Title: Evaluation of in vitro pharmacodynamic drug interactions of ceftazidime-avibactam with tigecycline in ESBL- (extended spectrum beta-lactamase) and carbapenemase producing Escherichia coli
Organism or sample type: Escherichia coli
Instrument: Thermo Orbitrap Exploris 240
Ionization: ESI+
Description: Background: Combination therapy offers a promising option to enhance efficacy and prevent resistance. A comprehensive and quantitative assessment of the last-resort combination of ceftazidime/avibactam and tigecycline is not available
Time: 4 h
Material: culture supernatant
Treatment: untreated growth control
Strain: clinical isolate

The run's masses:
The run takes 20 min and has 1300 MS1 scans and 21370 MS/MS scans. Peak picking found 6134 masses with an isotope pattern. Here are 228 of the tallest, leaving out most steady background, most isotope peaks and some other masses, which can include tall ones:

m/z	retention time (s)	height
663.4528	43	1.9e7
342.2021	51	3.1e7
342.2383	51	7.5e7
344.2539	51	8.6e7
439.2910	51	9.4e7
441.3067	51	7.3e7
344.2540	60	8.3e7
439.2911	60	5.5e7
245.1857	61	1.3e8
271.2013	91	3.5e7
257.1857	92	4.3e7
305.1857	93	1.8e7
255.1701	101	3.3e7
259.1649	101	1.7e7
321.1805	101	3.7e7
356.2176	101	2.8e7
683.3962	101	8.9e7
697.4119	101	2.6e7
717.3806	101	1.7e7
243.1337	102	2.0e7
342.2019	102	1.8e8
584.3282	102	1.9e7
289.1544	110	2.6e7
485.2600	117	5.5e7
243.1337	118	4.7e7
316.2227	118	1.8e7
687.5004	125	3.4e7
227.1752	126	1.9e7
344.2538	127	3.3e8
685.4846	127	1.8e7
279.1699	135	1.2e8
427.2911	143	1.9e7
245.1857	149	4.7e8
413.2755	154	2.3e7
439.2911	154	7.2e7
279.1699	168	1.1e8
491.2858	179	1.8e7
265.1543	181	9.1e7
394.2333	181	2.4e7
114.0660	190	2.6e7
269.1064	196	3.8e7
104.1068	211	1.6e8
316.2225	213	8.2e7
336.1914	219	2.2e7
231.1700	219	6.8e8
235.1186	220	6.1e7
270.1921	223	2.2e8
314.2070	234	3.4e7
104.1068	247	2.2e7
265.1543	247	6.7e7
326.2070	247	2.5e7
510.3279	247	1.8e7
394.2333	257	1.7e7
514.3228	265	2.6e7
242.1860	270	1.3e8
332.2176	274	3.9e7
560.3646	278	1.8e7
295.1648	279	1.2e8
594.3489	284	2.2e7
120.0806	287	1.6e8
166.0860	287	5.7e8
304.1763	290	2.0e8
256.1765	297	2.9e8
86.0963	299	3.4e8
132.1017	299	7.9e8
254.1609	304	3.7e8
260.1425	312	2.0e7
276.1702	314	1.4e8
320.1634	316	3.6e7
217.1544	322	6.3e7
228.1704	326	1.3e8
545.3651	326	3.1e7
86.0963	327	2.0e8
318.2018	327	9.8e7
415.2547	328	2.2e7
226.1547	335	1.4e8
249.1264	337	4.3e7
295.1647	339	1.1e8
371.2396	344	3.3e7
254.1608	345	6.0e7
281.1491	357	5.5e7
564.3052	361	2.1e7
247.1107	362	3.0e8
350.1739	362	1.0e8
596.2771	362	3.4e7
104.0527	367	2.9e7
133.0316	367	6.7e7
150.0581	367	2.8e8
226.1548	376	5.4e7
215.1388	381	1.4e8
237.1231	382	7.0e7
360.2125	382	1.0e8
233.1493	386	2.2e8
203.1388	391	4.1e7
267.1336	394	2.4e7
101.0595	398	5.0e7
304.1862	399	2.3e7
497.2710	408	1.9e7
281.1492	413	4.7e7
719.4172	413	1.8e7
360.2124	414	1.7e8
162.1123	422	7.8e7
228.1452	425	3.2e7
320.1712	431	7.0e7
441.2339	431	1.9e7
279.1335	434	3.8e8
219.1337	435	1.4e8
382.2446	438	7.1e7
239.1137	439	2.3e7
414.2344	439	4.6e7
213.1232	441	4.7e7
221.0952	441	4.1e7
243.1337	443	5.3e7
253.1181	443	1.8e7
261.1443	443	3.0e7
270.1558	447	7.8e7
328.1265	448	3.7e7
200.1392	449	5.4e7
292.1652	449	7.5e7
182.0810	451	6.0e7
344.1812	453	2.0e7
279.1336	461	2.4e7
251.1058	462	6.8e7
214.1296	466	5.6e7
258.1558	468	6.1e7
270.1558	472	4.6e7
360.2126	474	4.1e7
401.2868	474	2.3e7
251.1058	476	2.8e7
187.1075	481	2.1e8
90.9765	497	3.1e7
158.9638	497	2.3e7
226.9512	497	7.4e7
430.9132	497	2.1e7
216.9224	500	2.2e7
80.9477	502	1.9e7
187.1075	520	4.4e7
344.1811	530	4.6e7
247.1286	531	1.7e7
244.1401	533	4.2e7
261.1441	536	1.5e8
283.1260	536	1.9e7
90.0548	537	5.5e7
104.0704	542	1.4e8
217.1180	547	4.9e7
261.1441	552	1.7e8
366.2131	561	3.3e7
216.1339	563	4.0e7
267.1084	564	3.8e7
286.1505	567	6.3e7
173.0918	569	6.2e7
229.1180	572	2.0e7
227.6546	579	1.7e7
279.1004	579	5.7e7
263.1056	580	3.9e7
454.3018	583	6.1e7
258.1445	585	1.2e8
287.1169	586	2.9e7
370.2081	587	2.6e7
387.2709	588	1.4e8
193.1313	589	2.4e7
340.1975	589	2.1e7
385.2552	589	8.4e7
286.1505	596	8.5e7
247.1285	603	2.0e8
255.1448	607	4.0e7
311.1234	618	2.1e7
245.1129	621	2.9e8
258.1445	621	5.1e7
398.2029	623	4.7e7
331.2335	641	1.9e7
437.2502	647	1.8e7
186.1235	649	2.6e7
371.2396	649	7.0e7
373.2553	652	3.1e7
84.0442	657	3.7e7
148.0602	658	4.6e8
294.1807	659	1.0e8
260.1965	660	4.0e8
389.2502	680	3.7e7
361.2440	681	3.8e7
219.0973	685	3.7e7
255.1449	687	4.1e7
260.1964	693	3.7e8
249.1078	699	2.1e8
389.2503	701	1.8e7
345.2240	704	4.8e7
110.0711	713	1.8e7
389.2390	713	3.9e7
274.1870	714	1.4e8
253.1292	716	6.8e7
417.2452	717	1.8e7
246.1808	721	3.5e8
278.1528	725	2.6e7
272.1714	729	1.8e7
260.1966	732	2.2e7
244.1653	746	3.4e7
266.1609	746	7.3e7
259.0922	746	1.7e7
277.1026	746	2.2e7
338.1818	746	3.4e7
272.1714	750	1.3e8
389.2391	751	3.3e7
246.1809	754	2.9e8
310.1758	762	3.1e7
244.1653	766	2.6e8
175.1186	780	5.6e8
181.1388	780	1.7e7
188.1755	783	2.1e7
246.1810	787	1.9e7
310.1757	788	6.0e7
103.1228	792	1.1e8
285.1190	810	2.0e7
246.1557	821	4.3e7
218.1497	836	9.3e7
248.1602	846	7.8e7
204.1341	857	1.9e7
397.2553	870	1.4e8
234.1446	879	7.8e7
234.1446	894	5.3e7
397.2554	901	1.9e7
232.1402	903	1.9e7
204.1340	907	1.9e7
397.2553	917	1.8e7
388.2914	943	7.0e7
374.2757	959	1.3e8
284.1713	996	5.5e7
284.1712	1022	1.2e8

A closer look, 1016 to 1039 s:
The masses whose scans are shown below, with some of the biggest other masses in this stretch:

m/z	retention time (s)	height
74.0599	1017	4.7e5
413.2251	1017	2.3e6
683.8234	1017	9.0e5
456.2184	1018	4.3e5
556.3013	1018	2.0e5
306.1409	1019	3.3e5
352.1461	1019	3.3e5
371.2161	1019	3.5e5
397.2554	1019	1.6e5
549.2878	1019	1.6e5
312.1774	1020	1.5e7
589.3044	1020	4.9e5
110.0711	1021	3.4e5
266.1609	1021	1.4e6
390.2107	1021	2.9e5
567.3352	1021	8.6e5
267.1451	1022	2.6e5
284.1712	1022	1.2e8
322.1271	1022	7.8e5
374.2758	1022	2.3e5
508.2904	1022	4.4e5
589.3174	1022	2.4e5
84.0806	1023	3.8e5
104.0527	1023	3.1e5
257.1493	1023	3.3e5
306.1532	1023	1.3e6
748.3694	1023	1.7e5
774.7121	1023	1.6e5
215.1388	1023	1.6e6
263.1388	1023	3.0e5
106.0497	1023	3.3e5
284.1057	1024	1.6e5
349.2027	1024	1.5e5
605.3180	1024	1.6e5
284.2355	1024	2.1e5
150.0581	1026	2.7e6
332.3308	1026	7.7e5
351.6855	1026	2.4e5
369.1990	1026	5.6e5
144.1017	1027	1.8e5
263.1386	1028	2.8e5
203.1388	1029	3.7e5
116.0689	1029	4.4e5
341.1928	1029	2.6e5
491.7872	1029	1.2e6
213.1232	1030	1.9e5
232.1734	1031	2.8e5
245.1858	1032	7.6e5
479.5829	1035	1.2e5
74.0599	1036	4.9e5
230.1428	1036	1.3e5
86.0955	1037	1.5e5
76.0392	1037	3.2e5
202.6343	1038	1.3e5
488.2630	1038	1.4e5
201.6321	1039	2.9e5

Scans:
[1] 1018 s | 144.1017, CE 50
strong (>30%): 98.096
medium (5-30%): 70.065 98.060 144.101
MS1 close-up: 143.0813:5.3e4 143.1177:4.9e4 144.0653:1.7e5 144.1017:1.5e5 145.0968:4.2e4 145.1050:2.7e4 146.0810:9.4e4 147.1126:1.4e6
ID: Composition C7H14NO2+; not identified further.
Peaks: m/z 70.065 C4H8N+ loss of C3H6O2; m/z 98.060 C5H8NO+ loss of C2H6O; m/z 98.096 C6H12N+ loss of CH2O2; m/z 144.101 C7H14NO2+ (precursor)

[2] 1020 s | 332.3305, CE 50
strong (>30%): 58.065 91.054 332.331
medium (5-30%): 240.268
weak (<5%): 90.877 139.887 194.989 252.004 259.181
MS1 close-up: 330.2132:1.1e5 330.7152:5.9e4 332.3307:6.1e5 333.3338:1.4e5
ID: [M]+ of C23H42N: Benzyl-dimethyl-tetradecylammonium, CCCCCCCCCCCCCC[N+](C)(C)Cc1ccccc1, or an isomer much like it. Likely class: Benzene and substituted derivatives.
Peaks: m/z 58.065 C3H8N+; m/z 91.054 C7H7+; m/z 240.268 C16H34N+ loss of C7H8; m/z 332.331 C23H42N+ (precursor)

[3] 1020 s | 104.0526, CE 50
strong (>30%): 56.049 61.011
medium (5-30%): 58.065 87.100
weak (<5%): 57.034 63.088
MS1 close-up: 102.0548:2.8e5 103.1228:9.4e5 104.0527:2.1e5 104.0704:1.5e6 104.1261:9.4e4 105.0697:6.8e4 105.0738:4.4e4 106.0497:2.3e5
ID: Composition C4H10NS+; not identified further. Possibly formed in the source.
Peaks: m/z 56.049 C3H6N+ loss of CH4S; m/z 58.065 C3H8N+ loss of CH2S; m/z 61.011 C2H5S+ loss of C2H5N

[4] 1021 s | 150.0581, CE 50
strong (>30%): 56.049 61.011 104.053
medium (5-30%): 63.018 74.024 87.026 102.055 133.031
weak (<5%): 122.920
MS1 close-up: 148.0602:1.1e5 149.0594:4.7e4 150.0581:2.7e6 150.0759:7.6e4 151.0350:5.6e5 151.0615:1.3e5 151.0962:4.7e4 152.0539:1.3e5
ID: C5H11NO2S, seen as [M+H]+. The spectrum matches Methionine, CSCCC(N)C(=O)O (MSI level 2). Belongs to Organic acids and derivatives / Carboxylic acids and derivatives.
Peaks: m/z 56.049 C3H6N+ loss of C2H6O2S; m/z 61.011 C2H5S+ loss of C3H7NO2; m/z 74.024 C2H4NO2+ loss of C3H8S; m/z 87.026 C4H7S+ loss of CH5NO2; m/z 102.055 C4H8NO2+ loss of CH4S; m/z 104.053 C4H10NS+ loss of CH2O2; m/z 133.031 C5H9O2S+ loss of NH3

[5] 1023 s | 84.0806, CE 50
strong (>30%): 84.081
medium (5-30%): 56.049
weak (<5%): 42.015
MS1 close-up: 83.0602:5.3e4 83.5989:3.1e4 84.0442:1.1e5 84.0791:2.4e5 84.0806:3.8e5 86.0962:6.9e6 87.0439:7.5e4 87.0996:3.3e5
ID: Composition C5H10N+; not identified further. This scan alone may not settle the call.
Possible structures (probability): Pentanenitrile, CCCCC#N as [M+H]+ (0.10); piperidin-2-ol, OC1CCCCN1 as [M+H-H2O]+ (0.03); piperidin-4-ol, OC1CCNCC1 as [M+H-H2O]+ (0.03); Prolinol, OCC1CCCN1 as [M+H-H2O]+ (0.03); Pentanamide, CCCCC(N)=O as [M+H-H2O]+ (0.03); other (0.78)
Peaks: m/z 56.049 C3H6N+ loss of C2H4; m/z 84.081 C5H10N+ (precursor)

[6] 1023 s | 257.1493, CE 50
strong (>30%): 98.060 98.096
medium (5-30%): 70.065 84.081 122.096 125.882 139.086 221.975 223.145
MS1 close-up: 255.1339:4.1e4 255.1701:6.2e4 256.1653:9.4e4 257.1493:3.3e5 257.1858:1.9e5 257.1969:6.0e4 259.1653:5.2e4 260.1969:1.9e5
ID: C12H21N2O4+; most likely C12H20N2O4 as [M+H]+. No structure assigned. Likely class: Carboxylic acids and derivatives.
Possible structures for C12H20N2O4 [M+H]+ (probability): CCC(C)C(NC(=O)CN1CCCC1=O)C(=O)O (0.10); CC(C)CC(NC(=O)C1CCCN1C=O)C(=O)O (in silico) (0.06); CCC(C)C(NC(=O)C1CCCN1C=O)C(=O)O (in silico) (0.05); CC(C)CC(NC(=O)CN1CCCC1=O)C(=O)O (0.03); other (0.76)
Peaks: m/z 70.065 C4H8N+ loss of C8H13NO4; m/z 84.081 C5H10N+ loss of C7H11NO4; m/z 98.060 C5H8NO+ loss of C7H13NO3; m/z 98.096 C6H12N+ loss of C6H9NO4; m/z 122.096 C8H12N+ loss of C4H9NO4; m/z 139.086 C7H11N2O+ loss of C5H10O3

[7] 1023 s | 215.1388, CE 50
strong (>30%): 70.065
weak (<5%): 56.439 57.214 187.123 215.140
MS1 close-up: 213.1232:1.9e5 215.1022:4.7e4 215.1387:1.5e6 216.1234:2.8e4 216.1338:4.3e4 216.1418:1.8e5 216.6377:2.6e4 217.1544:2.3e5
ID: C10H19N2O3+; most likely C10H18N2O3 as [M+H]+. No structure assigned. Likely class: Carboxylic acids and derivatives.
Possible structures for C10H18N2O3 [M+H]+ (probability): H-Pro-Val-OH, CC(C)C(NC(=O)C1CCCN1)C(=O)O (0.12); other (0.88)
Peaks: m/z 70.065 C4H8N+ loss of C6H11NO3; m/z 215.140 C10H19N2O3+ (precursor)

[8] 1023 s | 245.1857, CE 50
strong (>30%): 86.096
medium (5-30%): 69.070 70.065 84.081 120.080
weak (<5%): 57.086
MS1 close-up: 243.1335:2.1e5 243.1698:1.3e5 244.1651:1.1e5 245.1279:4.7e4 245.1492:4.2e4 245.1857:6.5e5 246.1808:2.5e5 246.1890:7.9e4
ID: Tentatively H-Leu-Ile-OH, CCC(C)C(NC(=O)C(N)CC(C)C)C(=O)O or a related isomer (C12H24N2O3, [M+H]+). Likely class: Carboxylic acids and derivatives.
Peaks: m/z 69.070 C5H9+ loss of C7H16N2O3; m/z 70.065 C4H8N+ loss of C8H17NO3; m/z 84.081 C5H10N+ loss of C7H15NO3; m/z 86.096 C5H12N+ loss of C7H13NO3; m/z 120.080 C8H10N+

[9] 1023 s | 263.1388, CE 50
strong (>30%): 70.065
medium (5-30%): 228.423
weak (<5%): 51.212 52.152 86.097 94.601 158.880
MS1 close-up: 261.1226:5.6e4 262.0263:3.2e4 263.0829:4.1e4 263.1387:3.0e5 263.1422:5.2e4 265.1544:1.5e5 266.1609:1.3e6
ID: C14H19N2O3+; most likely C14H18N2O3 as [M+H]+. No structure assigned.
Peaks: m/z 70.065 C4H8N+ loss of C10H11NO3; m/z 86.097 C5H12N+ loss of C9H7NO3

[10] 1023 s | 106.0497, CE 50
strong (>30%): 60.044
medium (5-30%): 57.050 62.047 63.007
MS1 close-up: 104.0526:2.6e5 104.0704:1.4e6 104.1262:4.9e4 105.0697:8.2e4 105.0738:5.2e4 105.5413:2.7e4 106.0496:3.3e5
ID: C3H8NO3+; most likely C3H7NO3 as [M+H]+. No structure assigned. Likely class: Carboxylic acids and derivatives.
Possible structures for C3H7NO3 [M+H]+ (probability): SERINE, NC(CO)C(=O)O (0.43); other (0.57)
Peaks: m/z 60.044 C2H6NO+ loss of CH2O2

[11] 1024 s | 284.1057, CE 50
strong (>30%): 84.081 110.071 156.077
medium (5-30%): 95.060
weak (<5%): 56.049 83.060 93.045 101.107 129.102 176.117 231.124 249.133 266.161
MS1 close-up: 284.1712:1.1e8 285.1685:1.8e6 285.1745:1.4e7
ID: Tentative formulas, best first: C12H18N3O3S+, score 0.82. Top candidate: [M+H]+ of C12H17N3O3S. Under C12H18N3O3S+: fragment formulas: 156.077 C6H10N3O2+, 129.102 C6H13N2O+, 110.071 C5H8N3+, 95.060 C5H7N2+, 84.081 C5H10N+, 83.060 C4H7N2+. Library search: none. The spectrum may be mixed.

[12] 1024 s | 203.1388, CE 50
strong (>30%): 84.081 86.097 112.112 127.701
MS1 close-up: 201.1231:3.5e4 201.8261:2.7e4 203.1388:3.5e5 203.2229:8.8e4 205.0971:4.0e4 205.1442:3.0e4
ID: Composition C9H19N2O3+; not identified further. Likely class: Carboxylic acids and derivatives.
Peaks: m/z 84.081 C5H10N+ loss of C4H9NO3; m/z 86.097 C5H12N+ loss of C4H7NO3; m/z 112.112 C7H14N+ loss of C2H5NO3

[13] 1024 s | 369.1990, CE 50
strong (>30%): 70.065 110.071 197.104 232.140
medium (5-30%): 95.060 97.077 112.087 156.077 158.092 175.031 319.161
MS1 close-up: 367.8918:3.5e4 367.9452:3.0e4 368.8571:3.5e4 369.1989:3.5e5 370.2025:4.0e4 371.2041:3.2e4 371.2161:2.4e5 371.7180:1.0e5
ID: C14H25N8O4+; most likely C14H24N8O4 as [M+H]+. No structure assigned. Likely class: Polypeptides.
Possible structures for C14H24N8O4 [M+H]+ (probability): NCC(=O)NC(CCCN=C(N)N)C(=O)NC(Cc1cnc[nH]1)C(=O)O (0.14); NC(N)=NCCCC(N)C(=O)NCC(=O)NC(Cc1cnc[nH]1)C(=O)O (0.09); other (0.77)
Peaks: m/z 70.065 C4H8N+; m/z 95.060 C5H7N2+; m/z 97.077 C5H9N2+; m/z 110.071 C5H8N3+; m/z 112.087 C5H10N3+; m/z 156.077 C6H10N3O2+; m/z 158.092 C6H12N3O2+; m/z 197.104 C8H13N4O2+ loss of C6H12N4O2; m/z 232.140 C8H18N5O3+ loss of C6H7N3O

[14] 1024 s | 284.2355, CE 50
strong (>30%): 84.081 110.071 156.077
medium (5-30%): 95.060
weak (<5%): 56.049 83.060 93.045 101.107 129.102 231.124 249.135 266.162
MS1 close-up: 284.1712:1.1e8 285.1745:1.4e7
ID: Low-mass fragments fit 84.081 C5H10N+. Possible markers: 84.081 (lysine or pipecolate immonium). No confident formula. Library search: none. The spectrum may be mixed.

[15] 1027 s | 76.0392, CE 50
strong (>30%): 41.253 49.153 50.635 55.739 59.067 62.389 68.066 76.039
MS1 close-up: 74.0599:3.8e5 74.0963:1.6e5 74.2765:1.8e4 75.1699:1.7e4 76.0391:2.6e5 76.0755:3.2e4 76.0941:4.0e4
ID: Best ion formula, uncertain: C2H6NO2+. This scan alone may not settle the call. Much of the strong signal is not assigned to this ion.

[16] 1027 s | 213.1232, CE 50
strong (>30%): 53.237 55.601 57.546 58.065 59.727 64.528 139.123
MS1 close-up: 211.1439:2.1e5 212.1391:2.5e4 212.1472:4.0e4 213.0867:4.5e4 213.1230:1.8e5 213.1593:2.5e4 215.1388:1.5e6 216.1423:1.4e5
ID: Best ion formula, uncertain: C10H17N2O3+. Much of the strong signal is not assigned to this ion.

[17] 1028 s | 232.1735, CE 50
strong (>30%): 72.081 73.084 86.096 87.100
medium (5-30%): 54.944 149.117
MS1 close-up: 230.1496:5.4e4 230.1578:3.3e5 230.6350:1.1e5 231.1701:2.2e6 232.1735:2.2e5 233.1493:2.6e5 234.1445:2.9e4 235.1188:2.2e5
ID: Tentatively ValylIsoleucine, CCC(C)C(NC(=O)C(N)C(C)C)C(=O)O or a related isomer (C11H22N2O3, [M+H]+). Likely class: Carboxylic acids and derivatives. What was isolated is the M+1 isotope of that ion.

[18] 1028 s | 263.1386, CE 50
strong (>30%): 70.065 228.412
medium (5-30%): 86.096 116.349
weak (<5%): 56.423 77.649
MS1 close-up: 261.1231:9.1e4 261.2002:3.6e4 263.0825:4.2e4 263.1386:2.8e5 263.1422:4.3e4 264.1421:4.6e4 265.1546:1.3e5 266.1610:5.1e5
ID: C14H19N2O3+; most likely C14H18N2O3 as [M+H]+. No structure assigned.
Possible structures for C14H18N2O3 [M+H]+ (probability): Prolylyphenylalanine, O=C(O)C(Cc1ccccc1)NC(=O)C1CCCN1 (0.30); other (0.70)
Peaks: m/z 70.065 C4H8N+ loss of C10H11NO3; m/z 86.096 C5H12N+ loss of C9H7NO3

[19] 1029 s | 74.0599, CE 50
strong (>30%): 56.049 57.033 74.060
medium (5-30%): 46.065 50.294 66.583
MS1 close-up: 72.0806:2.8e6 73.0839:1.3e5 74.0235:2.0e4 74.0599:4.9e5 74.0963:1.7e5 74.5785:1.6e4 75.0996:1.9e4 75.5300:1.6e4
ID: C3H8NO+; most likely C3H7NO as [M+H]+. No structure assigned.
Possible structures for C3H7NO [M+H]+ (probability): Aminoacetone, CC(=O)CN (0.39); Propanamide, CCC(N)=O (0.09); 2-aminoprop-2-en-1-ol, C=C(N)CO (0.03); other (0.49)
Peaks: m/z 46.065 C2H8N+ loss of CO; m/z 56.049 C3H6N+ loss of H2O; m/z 57.033 C3H5O+ loss of NH3; m/z 74.060 C3H8NO+ (precursor)

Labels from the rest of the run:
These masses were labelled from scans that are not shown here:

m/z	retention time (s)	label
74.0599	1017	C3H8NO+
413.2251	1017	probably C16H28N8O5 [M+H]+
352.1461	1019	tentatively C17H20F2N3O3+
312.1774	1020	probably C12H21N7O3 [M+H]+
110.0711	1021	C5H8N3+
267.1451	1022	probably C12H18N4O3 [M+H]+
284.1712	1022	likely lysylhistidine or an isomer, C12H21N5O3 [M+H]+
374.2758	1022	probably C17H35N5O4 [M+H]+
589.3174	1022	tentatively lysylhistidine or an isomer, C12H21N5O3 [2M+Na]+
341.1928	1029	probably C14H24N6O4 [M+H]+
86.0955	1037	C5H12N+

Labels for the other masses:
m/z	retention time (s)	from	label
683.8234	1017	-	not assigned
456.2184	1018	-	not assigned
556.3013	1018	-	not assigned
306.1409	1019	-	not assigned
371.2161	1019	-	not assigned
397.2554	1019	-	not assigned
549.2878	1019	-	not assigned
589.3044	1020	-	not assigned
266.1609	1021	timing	probably [M+H-H2O]+ of the molecule that gives 284.1712 (likely lysylhistidine or an isomer)
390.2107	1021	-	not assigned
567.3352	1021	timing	probably [2M+H]+ of the molecule that gives 589.3174 (tentatively lysylhistidine or an isomer)
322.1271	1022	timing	probably [M+K]+ of the molecule that gives 284.1712 (likely lysylhistidine or an isomer)
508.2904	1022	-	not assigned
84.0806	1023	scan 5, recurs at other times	probably C5H10N+ (perhaps background, or a peak's tail)
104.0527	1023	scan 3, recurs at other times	C4H10NS+ (perhaps background, or a peak's tail)
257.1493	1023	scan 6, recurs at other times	probably C12H20N2O4 [M+H]+ (perhaps background, or a peak's tail)
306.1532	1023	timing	probably [M+Na]+ of the molecule that gives 284.1712 (likely lysylhistidine or an isomer)
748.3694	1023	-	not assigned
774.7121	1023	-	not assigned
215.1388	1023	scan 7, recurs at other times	probably C10H18N2O3 [M+H]+ (perhaps background, or a peak's tail)
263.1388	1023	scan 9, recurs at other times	probably C14H18N2O3 [M+H]+ (perhaps background, or a peak's tail)
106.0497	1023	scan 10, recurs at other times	probably C3H7NO3 [M+H]+ (perhaps background, or a peak's tail)
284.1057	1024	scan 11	not assigned
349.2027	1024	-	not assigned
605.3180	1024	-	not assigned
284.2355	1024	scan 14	not assigned
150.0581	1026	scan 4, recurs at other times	putatively Methionine, C5H11NO2S [M+H]+ (perhaps background, or a peak's tail)
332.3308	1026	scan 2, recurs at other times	Benzyl-dimethyl-tetradecylammonium or an isomer, C23H42N [M]+, usually a lab contaminant (perhaps background, or a peak's tail)
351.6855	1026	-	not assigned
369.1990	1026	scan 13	probably C14H24N8O4 [M+H]+
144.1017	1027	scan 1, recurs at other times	C7H14NO2+ (perhaps background, or a peak's tail)
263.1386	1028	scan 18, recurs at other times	probably C14H18N2O3 [M+H]+ (perhaps background, or a peak's tail)
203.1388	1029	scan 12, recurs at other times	C9H19N2O3+ (perhaps background, or a peak's tail)
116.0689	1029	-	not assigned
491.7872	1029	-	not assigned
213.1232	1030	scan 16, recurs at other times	tentatively C10H17N2O3+ (the spectrum may be mixed) (perhaps background, or a peak's tail)
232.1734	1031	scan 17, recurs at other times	perhaps an isotope peak of C11H23N2O3+ (perhaps background, or a peak's tail)
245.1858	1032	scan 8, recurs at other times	tentatively H-Leu-Ile-OH or an isomer, C12H24N2O3 [M+H]+ (perhaps background, or a peak's tail)
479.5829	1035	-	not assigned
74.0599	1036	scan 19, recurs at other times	probably C3H7NO [M+H]+ (perhaps background, or a peak's tail)
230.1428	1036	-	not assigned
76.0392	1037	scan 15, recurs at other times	tentatively C2H6NO2+ (the spectrum may be mixed) (perhaps background, or a peak's tail)
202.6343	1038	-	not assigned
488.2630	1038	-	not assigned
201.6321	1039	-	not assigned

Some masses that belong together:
- At 1022 s, 4 masses probably come from one molecule, likely lysylhistidine or an isomer (C12H21N5O3): 284.1712 [M+H]+, 306.1532 [M+Na]+, 322.1271 [M+K]+ and 266.1609 [M+H-H2O]+.
- At 1022 s, 2 masses probably come from one molecule, tentatively lysylhistidine or an isomer (C12H21N5O3): 589.3174 [2M+Na]+ and 567.3352 [2M+H]+.